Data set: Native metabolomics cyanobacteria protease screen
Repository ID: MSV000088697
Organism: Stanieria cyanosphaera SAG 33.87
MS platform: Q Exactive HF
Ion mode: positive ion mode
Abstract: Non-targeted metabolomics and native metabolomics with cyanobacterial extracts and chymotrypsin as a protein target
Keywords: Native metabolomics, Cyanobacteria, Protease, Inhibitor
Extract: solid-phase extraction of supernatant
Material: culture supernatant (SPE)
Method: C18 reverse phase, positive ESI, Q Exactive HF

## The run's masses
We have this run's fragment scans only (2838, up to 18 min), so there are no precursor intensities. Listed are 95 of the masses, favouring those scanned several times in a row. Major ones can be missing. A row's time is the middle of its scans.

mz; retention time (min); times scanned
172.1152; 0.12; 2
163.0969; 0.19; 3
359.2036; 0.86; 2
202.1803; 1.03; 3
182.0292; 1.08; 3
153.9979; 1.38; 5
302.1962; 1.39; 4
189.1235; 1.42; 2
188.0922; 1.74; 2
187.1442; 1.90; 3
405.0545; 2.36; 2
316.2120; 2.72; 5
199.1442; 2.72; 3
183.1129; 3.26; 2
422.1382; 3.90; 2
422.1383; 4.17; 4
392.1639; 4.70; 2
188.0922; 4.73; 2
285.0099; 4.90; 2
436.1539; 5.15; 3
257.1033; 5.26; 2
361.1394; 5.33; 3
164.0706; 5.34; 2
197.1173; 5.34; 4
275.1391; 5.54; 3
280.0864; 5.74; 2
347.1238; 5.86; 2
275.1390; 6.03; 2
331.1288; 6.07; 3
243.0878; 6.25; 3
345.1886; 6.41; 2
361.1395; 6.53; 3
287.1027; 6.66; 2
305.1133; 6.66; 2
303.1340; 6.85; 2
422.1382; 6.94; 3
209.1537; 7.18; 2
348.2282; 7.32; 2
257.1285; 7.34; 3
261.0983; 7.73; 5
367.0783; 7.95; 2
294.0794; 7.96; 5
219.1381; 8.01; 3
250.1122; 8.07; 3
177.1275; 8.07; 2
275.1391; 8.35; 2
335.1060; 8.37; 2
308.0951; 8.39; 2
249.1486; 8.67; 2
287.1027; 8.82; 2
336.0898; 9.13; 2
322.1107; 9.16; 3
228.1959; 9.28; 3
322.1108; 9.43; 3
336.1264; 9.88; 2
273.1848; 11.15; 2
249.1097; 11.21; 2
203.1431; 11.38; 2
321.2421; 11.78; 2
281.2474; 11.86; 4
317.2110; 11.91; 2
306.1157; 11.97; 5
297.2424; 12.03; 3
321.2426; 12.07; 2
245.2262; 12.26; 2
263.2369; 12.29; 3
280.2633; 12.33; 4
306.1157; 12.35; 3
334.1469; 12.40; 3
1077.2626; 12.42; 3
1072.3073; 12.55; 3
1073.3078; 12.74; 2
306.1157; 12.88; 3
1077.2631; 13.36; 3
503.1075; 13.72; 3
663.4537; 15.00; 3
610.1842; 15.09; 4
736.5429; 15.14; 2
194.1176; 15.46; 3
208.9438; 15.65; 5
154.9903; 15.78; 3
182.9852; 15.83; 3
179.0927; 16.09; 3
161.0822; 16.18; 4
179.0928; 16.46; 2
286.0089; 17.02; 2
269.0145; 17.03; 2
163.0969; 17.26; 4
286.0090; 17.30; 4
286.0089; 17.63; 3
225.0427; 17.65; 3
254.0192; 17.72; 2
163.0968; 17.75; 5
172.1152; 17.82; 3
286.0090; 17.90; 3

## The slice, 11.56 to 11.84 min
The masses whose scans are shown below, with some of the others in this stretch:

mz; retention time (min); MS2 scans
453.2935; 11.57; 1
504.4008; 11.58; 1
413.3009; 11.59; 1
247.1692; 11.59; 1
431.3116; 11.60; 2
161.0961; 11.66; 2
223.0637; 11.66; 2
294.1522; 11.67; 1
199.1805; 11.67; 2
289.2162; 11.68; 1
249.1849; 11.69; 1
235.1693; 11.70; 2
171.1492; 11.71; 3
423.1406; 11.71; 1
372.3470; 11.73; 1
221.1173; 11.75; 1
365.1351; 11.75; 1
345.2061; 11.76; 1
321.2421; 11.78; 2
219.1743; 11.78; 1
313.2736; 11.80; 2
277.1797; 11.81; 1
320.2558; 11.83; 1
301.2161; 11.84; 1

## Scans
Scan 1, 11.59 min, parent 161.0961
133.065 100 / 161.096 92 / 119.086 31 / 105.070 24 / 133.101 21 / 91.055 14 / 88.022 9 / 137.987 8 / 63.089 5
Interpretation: Ion formula C11H13O+; adduct and structure open.
Assigned peaks: m/z 161.096 C11H13O+ precursor; m/z 133.101 C10H13+ (CO lost); m/z 133.065 C9H9O+ (C2H4 lost); m/z 119.086 C9H11+ (C2H2O lost); m/z 105.070 C8H9+ (C3H4O lost); m/z 91.055 C7H7+ (C4H6O lost)

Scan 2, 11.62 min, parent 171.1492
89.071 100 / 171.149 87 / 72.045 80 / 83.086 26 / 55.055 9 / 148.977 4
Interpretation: Likely formula C9H18N2O ([M+H]+, ion C9H19N2O+).
Assigned peaks: m/z 171.149 C9H19N2O+ precursor; m/z 89.071 C3H9N2O+ (C6H10 lost); m/z 83.086 C6H11+ (C3H8N2O lost); m/z 72.045 C3H6NO+ (C6H13N lost); m/z 55.055 C4H7+
Possible structures for C9H18N2O [M+H]+ (probability): 3-Cyclohexyl-1,1-dimethylurea, CN(C)C(=O)NC1CCCCC1, p=28%; something else, p=72%

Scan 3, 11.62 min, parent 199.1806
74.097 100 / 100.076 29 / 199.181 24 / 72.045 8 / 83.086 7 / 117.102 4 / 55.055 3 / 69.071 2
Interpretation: Likely formula C11H22N2O ([M+H]+, ion C11H23N2O+).
Assigned peaks: m/z 199.181 C11H23N2O+ precursor; m/z 100.076 C5H10NO+ (C6H13N lost); m/z 83.086 C6H11+; m/z 74.097 C4H12N+; m/z 72.045 C3H6NO+
Possible structures for C11H22N2O [M+H]+ (probability): 3-cyclohexyl-1,1-diethylurea, CCN(CC)C(=O)NC1CCCCC1, p=20%; something else, p=80%

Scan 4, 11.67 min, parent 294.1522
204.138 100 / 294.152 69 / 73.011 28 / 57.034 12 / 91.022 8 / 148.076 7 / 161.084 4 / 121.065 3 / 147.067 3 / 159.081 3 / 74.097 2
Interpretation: Likely formula C16H23NO2S ([M+H]+, ion C16H24NO2S+).
Assigned peaks: m/z 294.152 C16H24NO2S+ precursor; m/z 204.138 C13H18NO+ (C3H6OS lost); m/z 148.076 C9H10NO+; m/z 91.022 C3H7OS+; m/z 73.011 C3H5S+; m/z 57.034 C3H5O+

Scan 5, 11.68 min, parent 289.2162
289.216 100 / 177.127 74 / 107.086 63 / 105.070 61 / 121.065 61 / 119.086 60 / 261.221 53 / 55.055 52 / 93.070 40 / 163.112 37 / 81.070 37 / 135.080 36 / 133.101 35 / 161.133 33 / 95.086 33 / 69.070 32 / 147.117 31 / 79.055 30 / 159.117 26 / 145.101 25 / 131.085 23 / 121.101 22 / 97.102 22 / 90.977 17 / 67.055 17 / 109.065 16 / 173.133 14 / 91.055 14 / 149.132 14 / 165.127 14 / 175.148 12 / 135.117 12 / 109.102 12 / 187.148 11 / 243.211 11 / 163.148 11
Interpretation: Ion formula C19H29O2+; adduct and structure open.
Assigned peaks: m/z 289.216 C19H29O2+ precursor; m/z 261.221 C18H29O+ (CO lost); m/z 243.211 C18H27+ (CH2O2 lost); m/z 187.148 C14H19+; m/z 177.127 C12H17O+; m/z 175.148 C13H19+; m/z 173.133 C13H17+; m/z 165.127 C11H17O+; m/z 163.148 C12H19+; m/z 163.112 C11H15O+; m/z 161.133 C12H17+; m/z 159.117 C12H15+; m/z 149.132 C11H17+; m/z 147.117 C11H15+; m/z 145.101 C11H13+; m/z 135.117 C10H15+; m/z 135.080 C9H11O+; m/z 133.101 C10H13+; m/z 131.085 C10H11+; m/z 121.101 C9H13+; m/z 121.065 C8H9O+; m/z 119.086 C9H11+; m/z 109.102 C8H13+; m/z 109.065 C7H9O+; m/z 107.086 C8H11+; m/z 105.070 C8H9+; m/z 97.102 C7H13+; m/z 95.086 C7H11+; m/z 93.070 C7H9+; m/z 91.055 C7H7+; m/z 81.070 C6H9+; m/z 79.055 C6H7+; m/z 69.070 C5H9+; m/z 67.055 C5H7+; m/z 55.055 C4H7+

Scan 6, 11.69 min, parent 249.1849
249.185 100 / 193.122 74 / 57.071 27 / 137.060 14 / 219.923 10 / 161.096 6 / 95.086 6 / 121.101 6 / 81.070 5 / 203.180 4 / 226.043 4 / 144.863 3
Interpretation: Ion formula C16H25O2+; adduct and structure open.
Assigned peaks: m/z 249.185 C16H25O2+ precursor; m/z 203.180 C15H23+ (CH2O2 lost); m/z 193.122 C12H17O2+ (C4H8 lost); m/z 161.096 C11H13O+ (C5H12O lost); m/z 137.060 C8H9O2+; m/z 121.101 C9H13+; m/z 95.086 C7H11+; m/z 81.070 C6H9+; m/z 57.071 C4H9+

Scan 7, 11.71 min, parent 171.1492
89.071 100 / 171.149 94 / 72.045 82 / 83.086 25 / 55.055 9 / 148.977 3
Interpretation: Likely formula C9H18N2O ([M+H]+, ion C9H19N2O+).
Assigned peaks: m/z 171.149 C9H19N2O+ precursor; m/z 89.071 C3H9N2O+ (C6H10 lost); m/z 83.086 C6H11+ (C3H8N2O lost); m/z 72.045 C3H6NO+ (C6H13N lost); m/z 55.055 C4H7+
Possible structures for C9H18N2O [M+H]+ (probability): 3-Cyclohexyl-1,1-dimethylurea, CN(C)C(=O)NC1CCCCC1, p=28%; something else, p=72%

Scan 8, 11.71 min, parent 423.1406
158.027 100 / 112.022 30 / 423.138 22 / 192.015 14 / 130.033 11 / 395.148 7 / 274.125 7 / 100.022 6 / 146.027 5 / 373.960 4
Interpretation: Formula candidates: C20H27N2O4S2+ 0.51. The first would be C20H26N2O4S2 as [M+H]+. If C20H27N2O4S2+: assigned product ions: 395.148 C19H27N2O3S2+, 192.015 C6H10NO2S2+, 158.027 C6H8NO2S+, 146.027 C5H8NO2S+, 130.033 C5H8NOS+, 112.022 C5H6NS+, 100.022 C4H6NS+. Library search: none.

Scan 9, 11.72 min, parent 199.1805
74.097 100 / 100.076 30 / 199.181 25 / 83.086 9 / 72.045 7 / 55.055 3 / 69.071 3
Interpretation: Likely formula C11H22N2O ([M+H]+, ion C11H23N2O+). Class: Organic carbonic acids and derivatives.
Assigned peaks: m/z 199.181 C11H23N2O+ precursor; m/z 100.076 C5H10NO+ (C6H13N lost); m/z 83.086 C6H11+; m/z 74.097 C4H12N+; m/z 72.045 C3H6NO+
Possible structures for C11H22N2O [M+H]+ (probability): 3-cyclohexyl-1,1-diethylurea, CCN(CC)C(=O)NC1CCCCC1, p=20%; something else, p=80%

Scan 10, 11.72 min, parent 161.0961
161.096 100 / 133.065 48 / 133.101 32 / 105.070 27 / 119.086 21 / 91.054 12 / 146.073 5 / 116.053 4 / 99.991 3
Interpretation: Ion formula C11H13O+; adduct and structure open.
Assigned peaks: m/z 161.096 C11H13O+ precursor; m/z 146.073 C10H10O+•; m/z 133.101 C10H13+ (CO lost); m/z 133.065 C9H9O+ (C2H4 lost); m/z 119.086 C9H11+ (C2H2O lost); m/z 105.070 C8H9+ (C3H4O lost); m/z 91.054 C7H7+ (C4H6O lost)

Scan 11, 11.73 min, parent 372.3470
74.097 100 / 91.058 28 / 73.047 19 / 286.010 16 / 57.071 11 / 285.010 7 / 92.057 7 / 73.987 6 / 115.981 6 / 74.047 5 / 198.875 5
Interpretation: Ion formula C22H46NO3+; adduct and structure open.
Assigned peaks: m/z 74.097 C4H12N+; m/z 57.071 C4H9+

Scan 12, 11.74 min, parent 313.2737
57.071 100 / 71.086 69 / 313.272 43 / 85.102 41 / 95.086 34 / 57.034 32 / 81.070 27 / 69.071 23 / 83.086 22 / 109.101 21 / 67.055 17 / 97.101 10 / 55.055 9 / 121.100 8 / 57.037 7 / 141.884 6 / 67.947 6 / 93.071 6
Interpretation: Ion formula C19H37O3+; adduct and structure open. Class: Glycerolipids.
Assigned peaks: m/z 313.272 C19H37O3+ precursor; m/z 109.101 C8H13+; m/z 97.101 C7H13+; m/z 95.086 C7H11+; m/z 93.071 C7H9+; m/z 85.102 C6H13+; m/z 83.086 C6H11+; m/z 81.070 C6H9+; m/z 71.086 C5H11+; m/z 69.071 C5H9+; m/z 67.055 C5H7+; m/z 57.071 C4H9+; m/z 57.034 C3H5O+; m/z 55.055 C4H7+

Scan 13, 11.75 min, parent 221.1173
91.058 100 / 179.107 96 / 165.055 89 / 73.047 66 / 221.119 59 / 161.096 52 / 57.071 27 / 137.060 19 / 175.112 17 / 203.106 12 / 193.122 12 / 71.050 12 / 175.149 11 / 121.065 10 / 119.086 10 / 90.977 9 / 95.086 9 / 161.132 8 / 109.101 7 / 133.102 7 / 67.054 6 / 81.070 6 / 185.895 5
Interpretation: Likely formula C13H16O3 ([M+H]+, ion C13H17O3+).
Assigned peaks: m/z 221.119 C13H17O3+ precursor; m/z 203.106 C13H15O2+ (H2O lost); m/z 193.122 C12H17O2+ (CO lost); m/z 179.107 C11H15O2+ (C2H2O lost); m/z 175.112 C12H15O+ (CH2O2 lost); m/z 165.055 C9H9O3+ (C4H8 lost); m/z 161.096 C11H13O+ (C2H4O2 lost); m/z 137.060 C8H9O2+ (C5H8O lost); m/z 133.102 C10H13+ (C3H4O3 lost); m/z 121.065 C8H9O+; m/z 119.086 C9H11+; m/z 109.101 C8H13+; m/z 95.086 C7H11+; m/z 81.070 C6H9+; m/z 71.050 C4H7O+; m/z 67.054 C5H7+; m/z 57.071 C4H9+

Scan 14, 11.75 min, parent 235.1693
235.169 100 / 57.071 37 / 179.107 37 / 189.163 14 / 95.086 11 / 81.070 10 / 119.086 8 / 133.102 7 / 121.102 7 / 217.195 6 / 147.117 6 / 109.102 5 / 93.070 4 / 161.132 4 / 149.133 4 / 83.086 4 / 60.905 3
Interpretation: Likely formula C15H22O2 ([M+H]+, ion C15H23O2+).
Assigned peaks: m/z 235.169 C15H23O2+ precursor; m/z 189.163 C14H21+ (CH2O2 lost); m/z 179.107 C11H15O2+ (C4H8 lost); m/z 161.132 C12H17+ (C3H6O2 lost); m/z 149.133 C11H17+ (C4H6O2 lost); m/z 147.117 C11H15+ (C4H8O2 lost); m/z 133.102 C10H13+; m/z 121.102 C9H13+; m/z 119.086 C9H11+; m/z 109.102 C8H13+; m/z 95.086 C7H11+; m/z 93.070 C7H9+; m/z 83.086 C6H11+; m/z 81.070 C6H9+; m/z 57.071 C4H9+
Possible structures for C15H22O2 [M+H]+ (probability): 3,5-Ditert-butyl-4-hydroxybenzaldehyde, CC(C)(C)c1cc(C=O)cc(C(C)(C)C)c1O, p=7%; 3,5-Di-tert-butylsalicylaldehyde, CC(C)(C)c1cc(C=O)c(O)c(C(C)(C)C)c1, p=7%; 3,5-Di-tert-butylbenzoic acid, CC(C)(C)c1cc(C(=O)O)cc(C(C)(C)C)c1, p=4%; something else, p=82%

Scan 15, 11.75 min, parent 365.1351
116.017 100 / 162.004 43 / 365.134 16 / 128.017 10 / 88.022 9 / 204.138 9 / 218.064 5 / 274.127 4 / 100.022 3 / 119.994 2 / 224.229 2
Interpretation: Likely formula C18H24N2O2S2 ([M+H]+, ion C18H25N2O2S2+).
Assigned peaks: m/z 365.134 C18H25N2O2S2+ precursor; m/z 274.127 C16H20NOS+ (C2H5NOS lost); m/z 218.064 C12H12NOS+; m/z 204.138 C13H18NO+; m/z 162.004 C5H8NOS2+; m/z 128.017 C5H6NOS+; m/z 116.017 C4H6NOS+; m/z 88.022 C3H6NS+
Possible structures for C18H24N2O2S2 [M+H]+ (probability): CCC(C)Sc1ccc(NC(=O)CCn2c(C)csc2=O)c(C)c1, p=13%; something else, p=87%

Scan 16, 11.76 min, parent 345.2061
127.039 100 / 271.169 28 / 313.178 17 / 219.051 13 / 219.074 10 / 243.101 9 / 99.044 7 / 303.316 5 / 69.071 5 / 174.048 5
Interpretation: Ion formula C21H29O4+; adduct and structure open.
Assigned peaks: m/z 127.039 C6H7O3+; m/z 99.044 C5H7O2+; m/z 69.071 C5H9+

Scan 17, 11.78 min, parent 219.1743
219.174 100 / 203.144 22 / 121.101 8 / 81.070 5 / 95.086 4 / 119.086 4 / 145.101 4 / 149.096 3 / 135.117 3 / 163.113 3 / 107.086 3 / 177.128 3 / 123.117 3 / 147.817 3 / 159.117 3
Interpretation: Ion formula C15H23O+; adduct and structure open.
Assigned peaks: m/z 219.174 C15H23O+ precursor; m/z 203.144 C14H19O+ (CH4 lost); m/z 177.128 C12H17O+ (C3H6 lost); m/z 163.113 C11H15O+ (C4H8 lost); m/z 159.117 C12H15+ (C3H8O lost); m/z 149.096 C10H13O+ (C5H10 lost); m/z 145.101 C11H13+ (C4H10O lost); m/z 135.117 C10H15+ (C5H8O lost); m/z 123.117 C9H15+ (C6H8O lost); m/z 121.101 C9H13+ (C6H10O lost); m/z 119.086 C9H11+; m/z 107.086 C8H11+; m/z 95.086 C7H11+; m/z 81.070 C6H9+

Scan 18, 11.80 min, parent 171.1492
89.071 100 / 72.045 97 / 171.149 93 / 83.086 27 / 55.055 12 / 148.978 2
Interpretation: Likely formula C9H18N2O ([M+H]+, ion C9H19N2O+).
Assigned peaks: m/z 171.149 C9H19N2O+ precursor; m/z 89.071 C3H9N2O+ (C6H10 lost); m/z 83.086 C6H11+ (C3H8N2O lost); m/z 72.045 C3H6NO+ (C6H13N lost); m/z 55.055 C4H7+
Possible structures for C9H18N2O [M+H]+ (probability): 3-Cyclohexyl-1,1-dimethylurea, CN(C)C(=O)NC1CCCCC1, p=28%; something else, p=72%

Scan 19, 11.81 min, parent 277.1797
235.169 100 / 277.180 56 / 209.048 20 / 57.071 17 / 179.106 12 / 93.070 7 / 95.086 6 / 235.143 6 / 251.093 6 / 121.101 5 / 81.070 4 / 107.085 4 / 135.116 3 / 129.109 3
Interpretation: Ion formula C17H25O3+; adduct and structure open.
Assigned peaks: m/z 277.180 C17H25O3+ precursor; m/z 235.169 C15H23O2+ (C2H2O lost); m/z 179.106 C11H15O2+ (C6H10O lost); m/z 121.101 C9H13+; m/z 107.085 C8H11+; m/z 95.086 C7H11+; m/z 93.070 C7H9+; m/z 81.070 C6H9+; m/z 57.071 C4H9+
Possible structures for C17H24O3 [M+H]+ (probability): (3,6-ditert-butyl-2-formylphenyl) acetate, CC(=O)Oc1c(C(C)(C)C)ccc(C(C)(C)C)c1C=O, p=9%; (2,6-ditert-butyl-4-formylphenyl) acetate, CC(=O)Oc1c(C(C)(C)C)cc(C=O)cc1C(C)(C)C, p=4%; CC(=O)OC=C1C=C(C(C)(C)C)C(=O)C(C(C)(C)C)=C1, p=3%; something else, p=84%

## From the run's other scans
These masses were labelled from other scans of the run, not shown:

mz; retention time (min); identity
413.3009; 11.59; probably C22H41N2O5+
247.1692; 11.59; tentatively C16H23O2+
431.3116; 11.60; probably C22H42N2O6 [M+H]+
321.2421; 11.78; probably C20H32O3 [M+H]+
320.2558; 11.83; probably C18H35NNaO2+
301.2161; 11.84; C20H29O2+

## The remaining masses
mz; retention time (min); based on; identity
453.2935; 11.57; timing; probably [M+Na]+ of the molecule that gives 431.3116 (C22H42N2O6)
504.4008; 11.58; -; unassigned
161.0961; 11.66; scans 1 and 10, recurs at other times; C11H13O+ (perhaps background, or a peak's tail)
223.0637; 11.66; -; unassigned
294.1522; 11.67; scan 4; probably C16H23NO2S [M+H]+
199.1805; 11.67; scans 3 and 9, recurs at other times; probably C11H22N2O [M+H]+ (perhaps background, or a peak's tail)
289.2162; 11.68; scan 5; C19H29O2+
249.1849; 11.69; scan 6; C16H25O2+
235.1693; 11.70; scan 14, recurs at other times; probably C15H22O2 [M+H]+ (perhaps background, or a peak's tail)
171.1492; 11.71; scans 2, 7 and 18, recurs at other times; probably C9H18N2O [M+H]+ (perhaps background, or a peak's tail)
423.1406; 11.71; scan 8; unassigned
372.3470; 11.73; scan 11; C22H46NO3+
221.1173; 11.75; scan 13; probably C13H16O3 [M+H]+
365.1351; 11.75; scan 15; probably C18H24N2O2S2 [M+H]+
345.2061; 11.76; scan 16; C21H29O4+
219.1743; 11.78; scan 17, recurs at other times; C15H23O+ (perhaps background, or a peak's tail)
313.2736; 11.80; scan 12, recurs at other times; C19H37O3+ (perhaps background, or a peak's tail)
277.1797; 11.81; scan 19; C17H25O3+

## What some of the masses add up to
- At 11.60 min, 2 masses probably come from one molecule, C22H42N2O6: 431.3116 [M+H]+ and 453.2935 [M+Na]+.